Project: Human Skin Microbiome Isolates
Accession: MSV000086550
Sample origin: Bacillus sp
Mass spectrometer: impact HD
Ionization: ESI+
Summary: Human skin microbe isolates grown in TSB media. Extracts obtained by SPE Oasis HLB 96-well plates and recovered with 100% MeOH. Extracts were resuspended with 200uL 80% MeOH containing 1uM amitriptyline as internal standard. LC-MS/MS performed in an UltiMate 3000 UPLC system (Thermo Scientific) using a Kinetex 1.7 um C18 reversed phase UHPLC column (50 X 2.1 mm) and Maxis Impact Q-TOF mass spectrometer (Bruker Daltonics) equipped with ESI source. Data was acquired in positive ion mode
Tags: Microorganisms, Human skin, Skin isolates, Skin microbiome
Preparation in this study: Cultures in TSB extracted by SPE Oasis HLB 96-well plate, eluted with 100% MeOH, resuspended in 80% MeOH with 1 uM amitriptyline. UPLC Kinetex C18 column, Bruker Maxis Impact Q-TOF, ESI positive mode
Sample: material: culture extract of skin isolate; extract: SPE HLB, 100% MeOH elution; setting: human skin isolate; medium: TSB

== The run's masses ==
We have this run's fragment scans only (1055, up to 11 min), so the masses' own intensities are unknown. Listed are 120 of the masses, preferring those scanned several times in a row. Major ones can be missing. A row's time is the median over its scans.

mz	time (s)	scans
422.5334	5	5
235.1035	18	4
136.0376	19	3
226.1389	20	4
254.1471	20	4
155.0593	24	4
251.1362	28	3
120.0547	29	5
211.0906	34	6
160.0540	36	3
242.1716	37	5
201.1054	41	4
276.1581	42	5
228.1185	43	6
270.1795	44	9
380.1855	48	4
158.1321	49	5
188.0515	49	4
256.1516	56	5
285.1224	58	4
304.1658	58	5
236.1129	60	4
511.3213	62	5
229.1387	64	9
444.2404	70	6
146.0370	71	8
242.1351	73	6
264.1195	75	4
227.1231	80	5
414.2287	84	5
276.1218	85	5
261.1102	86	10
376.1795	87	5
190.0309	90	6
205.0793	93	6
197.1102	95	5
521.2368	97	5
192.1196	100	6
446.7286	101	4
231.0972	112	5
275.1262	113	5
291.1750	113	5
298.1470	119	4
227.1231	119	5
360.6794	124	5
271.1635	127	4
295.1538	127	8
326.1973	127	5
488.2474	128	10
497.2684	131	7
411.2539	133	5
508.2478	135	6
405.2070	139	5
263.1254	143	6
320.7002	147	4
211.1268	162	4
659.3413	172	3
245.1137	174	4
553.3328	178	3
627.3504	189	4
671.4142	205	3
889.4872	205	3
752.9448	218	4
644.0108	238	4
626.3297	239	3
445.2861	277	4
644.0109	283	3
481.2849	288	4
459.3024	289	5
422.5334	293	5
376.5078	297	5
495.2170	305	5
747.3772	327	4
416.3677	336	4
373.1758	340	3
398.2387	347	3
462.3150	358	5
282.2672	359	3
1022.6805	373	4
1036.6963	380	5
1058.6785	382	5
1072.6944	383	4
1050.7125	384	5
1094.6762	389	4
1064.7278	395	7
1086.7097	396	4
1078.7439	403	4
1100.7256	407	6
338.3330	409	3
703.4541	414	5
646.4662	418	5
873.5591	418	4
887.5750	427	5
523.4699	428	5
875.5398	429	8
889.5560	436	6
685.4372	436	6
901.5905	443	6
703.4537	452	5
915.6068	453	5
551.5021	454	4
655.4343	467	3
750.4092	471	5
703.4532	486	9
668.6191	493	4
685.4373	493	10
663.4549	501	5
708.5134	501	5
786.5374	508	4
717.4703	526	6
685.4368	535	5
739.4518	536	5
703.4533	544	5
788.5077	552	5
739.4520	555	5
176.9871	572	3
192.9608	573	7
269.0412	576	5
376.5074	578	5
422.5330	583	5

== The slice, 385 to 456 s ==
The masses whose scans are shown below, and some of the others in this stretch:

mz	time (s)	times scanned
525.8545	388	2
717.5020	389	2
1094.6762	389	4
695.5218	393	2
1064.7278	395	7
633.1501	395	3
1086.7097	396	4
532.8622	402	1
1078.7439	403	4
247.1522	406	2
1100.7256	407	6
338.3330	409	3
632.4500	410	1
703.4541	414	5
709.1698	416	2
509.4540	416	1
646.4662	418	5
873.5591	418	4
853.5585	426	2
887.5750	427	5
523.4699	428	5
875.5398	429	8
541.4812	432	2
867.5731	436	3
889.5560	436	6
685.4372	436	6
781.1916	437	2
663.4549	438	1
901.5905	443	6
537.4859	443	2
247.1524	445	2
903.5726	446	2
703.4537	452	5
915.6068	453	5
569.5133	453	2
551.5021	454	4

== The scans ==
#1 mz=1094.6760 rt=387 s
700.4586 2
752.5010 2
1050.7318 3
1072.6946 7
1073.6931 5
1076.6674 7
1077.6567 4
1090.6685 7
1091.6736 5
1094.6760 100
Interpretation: Tentative composition C58H92N7O13+. This scan alone may not settle the call.

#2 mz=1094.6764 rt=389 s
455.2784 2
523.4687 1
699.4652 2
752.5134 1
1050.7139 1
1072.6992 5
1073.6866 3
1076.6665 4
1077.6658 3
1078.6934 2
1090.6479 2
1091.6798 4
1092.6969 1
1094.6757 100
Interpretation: Tentative composition C58H92N7O13+. This scan alone may not settle the call.

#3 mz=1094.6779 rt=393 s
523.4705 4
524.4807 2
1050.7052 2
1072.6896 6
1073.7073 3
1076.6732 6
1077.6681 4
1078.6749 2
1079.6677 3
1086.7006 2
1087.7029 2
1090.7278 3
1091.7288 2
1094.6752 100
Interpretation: Tentative composition C58H92N7O13+. This scan alone may not settle the call.

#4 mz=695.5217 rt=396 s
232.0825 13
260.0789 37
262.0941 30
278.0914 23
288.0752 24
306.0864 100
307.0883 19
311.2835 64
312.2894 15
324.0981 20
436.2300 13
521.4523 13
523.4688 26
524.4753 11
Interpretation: Tentative composition C37H76O9P+. This scan alone may not settle the call.

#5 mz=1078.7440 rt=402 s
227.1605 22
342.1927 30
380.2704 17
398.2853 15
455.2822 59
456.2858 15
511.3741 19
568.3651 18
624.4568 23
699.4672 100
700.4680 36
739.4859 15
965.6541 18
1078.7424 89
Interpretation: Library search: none. No formula scored well.

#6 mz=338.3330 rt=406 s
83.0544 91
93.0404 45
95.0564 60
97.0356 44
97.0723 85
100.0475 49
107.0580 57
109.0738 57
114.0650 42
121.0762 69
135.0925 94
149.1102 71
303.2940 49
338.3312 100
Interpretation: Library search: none. No formula scored well. By mass alone: 121.0762 C7H9N2+.

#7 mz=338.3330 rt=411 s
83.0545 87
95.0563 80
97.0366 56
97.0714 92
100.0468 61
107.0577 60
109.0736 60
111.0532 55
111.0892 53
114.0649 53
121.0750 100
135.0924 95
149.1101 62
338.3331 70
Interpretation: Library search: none. No formula scored well.

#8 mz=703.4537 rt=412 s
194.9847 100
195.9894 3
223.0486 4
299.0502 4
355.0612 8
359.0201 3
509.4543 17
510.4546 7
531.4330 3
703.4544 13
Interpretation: Tentative composition C35H69NaO10P+.
Peak assignments: m/z 299.0502 C7H17NaO9P+ | m/z 509.4543 C30H62NaO4+ (C5H7O6P lost)

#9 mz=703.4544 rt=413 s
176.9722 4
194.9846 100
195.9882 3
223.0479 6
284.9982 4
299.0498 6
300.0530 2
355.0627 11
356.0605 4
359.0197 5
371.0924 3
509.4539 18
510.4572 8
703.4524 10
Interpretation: Tentative composition C35H69NaO10P+.
Peak assignments: m/z 509.4539 C30H62NaO4+ (C5H7O6P lost) | m/z 703.4524 C35H69NaO10P+ (precursor)

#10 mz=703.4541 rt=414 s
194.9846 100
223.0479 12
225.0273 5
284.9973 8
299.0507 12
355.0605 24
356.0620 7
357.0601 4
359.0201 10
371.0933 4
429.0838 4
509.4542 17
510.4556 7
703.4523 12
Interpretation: Tentative composition C35H69NaO10P+.
Peak assignments: m/z 284.9973 C5H11NaO10P+ | m/z 299.0507 C7H17NaO9P+ | m/z 509.4542 C30H62NaO4+ (C5H7O6P lost) | m/z 703.4523 C35H69NaO10P+ (precursor)

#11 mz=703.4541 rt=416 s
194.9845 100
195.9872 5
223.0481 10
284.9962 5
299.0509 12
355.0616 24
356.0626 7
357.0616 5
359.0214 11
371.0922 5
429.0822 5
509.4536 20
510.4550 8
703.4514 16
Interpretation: Tentative composition C35H69NaO10P+.
Peak assignments: m/z 299.0509 C7H17NaO9P+ | m/z 509.4536 C30H62NaO4+ (C5H7O6P lost) | m/z 703.4514 C35H69NaO10P+ (precursor)

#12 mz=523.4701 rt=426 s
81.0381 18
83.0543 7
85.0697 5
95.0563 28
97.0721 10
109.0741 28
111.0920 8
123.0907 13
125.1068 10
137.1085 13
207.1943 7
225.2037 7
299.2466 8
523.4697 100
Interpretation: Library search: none. No formula scored well. By mass alone: 125.1068 C7H13N2+, 111.0920 C6H11N2+.

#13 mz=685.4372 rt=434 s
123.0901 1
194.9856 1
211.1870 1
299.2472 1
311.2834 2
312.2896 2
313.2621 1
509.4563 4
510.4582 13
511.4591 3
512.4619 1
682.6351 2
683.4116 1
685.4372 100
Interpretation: Tentative composition C37H67O7P2+. This scan alone may not settle the call.

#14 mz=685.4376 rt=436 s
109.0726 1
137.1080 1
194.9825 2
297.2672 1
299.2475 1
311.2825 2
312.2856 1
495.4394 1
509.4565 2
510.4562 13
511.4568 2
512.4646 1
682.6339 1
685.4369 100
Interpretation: Tentative composition C37H67O7P2+. This scan alone may not settle the call. (p = 0.87).
Peak assignments: m/z 194.9825 CH9O7P2+ | m/z 495.4394 C31H59O4+ (C6H8O3P2 lost) | m/z 509.4565 C32H61O4+ (C5H6O3P2 lost) | m/z 685.4369 C37H67O7P2+ (precursor)

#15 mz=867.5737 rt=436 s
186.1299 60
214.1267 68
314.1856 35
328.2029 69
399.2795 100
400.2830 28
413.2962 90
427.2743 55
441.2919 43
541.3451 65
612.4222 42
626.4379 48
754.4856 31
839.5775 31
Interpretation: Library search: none. No formula scored well. Mass differences fit CO to 839.5775.

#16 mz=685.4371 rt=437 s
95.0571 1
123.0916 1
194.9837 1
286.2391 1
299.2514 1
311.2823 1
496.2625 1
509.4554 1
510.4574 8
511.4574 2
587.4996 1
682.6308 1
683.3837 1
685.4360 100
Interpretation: Tentative composition C37H67O7P2+. This scan alone may not settle the call. (p = 0.88).
Peak assignments: m/z 509.4554 C32H61O4+ (C5H6O3P2 lost) | m/z 685.4360 C37H67O7P2+ (precursor)

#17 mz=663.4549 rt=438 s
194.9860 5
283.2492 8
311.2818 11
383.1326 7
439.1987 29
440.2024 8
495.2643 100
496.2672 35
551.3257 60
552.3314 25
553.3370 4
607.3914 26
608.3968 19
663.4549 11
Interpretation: C42H63O4P, seen as [M+H]+. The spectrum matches Tris(2,4-di-tert-butylphenyl)phosphate, CC(C)(C)c1ccc(OP(=O)(Oc2ccc(C(C)(C)C)cc2C(C)(C)C)Oc2ccc(C(C)(C)C)cc2C(C)(C)C)c(C(C)(C)C)c1 (MSI level 2).
Peak assignments: m/z 495.2643 C30H40O4P+ (C12H24 lost) | m/z 607.3914 C38H56O4P+ (C4H8 lost) | m/z 608.3968 C38H57O4P+• | m/z 663.4549 C42H64O4P+ (precursor)

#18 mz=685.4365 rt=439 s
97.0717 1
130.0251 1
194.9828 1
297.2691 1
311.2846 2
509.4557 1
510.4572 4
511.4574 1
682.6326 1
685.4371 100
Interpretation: Comes out with scan 17, and together they fit one molecule, C42H63O4P, as [M+H]+ there and [M+Na]+ here. From this scan alone: Tentative composition C37H67O7P2+. This scan alone may not settle the call.

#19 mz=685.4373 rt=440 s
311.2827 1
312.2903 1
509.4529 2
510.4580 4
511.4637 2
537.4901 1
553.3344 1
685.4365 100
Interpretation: Comes out with scan 17, and together they fit one molecule, C42H63O4P, as [M+H]+ there and [M+Na]+ here. Without that clue: Tentative composition C37H67O7P2+. This scan alone may not settle the call.

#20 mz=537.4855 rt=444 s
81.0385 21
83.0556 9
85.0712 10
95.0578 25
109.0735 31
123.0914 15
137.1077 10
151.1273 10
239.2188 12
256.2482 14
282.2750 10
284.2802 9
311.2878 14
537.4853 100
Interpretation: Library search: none. No formula scored well. By mass alone: 137.1077 C8H13N2+, 123.0914 C7H11N2+.

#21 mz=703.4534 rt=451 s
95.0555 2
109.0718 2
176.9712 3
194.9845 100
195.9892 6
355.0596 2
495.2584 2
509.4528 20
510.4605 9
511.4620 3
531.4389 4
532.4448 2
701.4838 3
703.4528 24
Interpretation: Tentative composition C35H69NaO10P+.
Peak assignments: m/z 509.4528 C30H62NaO4+ (C5H7O6P lost) | m/z 703.4528 C35H69NaO10P+ (precursor)

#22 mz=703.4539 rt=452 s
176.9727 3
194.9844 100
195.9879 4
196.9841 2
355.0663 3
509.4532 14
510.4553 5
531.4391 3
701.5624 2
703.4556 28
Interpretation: Tentative composition C35H69NaO10P+.
Peak assignments: m/z 509.4532 C30H62NaO4+ (C5H7O6P lost) | m/z 703.4556 C35H69NaO10P+ (precursor)

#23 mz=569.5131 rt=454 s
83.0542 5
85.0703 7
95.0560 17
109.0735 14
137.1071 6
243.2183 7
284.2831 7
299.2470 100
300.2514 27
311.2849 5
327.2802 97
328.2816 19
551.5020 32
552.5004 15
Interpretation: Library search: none. No formula scored well. Mass differences fit H2O to 551.5020. By mass alone: 137.1071 C8H13N2+.

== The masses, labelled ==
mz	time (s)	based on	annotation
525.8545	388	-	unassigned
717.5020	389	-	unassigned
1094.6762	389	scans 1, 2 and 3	tentatively C58H92N7O13+
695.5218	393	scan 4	tentatively C37H76O9P+
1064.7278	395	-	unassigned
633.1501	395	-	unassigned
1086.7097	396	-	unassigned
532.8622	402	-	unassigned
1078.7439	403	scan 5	unassigned
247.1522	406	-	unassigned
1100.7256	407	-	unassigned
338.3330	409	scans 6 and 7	unassigned
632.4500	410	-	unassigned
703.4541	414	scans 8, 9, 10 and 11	tentatively C35H69NaO10P+
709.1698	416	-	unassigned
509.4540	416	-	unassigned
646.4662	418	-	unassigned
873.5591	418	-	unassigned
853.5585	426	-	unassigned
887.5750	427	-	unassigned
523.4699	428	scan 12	unassigned
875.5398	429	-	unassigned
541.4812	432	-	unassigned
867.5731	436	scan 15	unassigned
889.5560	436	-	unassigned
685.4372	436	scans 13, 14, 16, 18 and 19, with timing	tentatively C37H67O7P2+, though it may just be [M+Na]+ of the molecule that gives 663.4549 (putatively Tris(2,4-di-tert-butylphenyl)phosphate), usually a lab contaminant
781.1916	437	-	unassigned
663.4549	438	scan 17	putatively Tris(2,4-di-tert-butylphenyl)phosphate, C42H63O4P [M+H]+, usually a lab contaminant
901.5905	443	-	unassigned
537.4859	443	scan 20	unassigned
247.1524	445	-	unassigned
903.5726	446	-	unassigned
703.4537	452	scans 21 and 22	tentatively C35H69NaO10P+
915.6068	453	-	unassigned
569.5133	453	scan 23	unassigned
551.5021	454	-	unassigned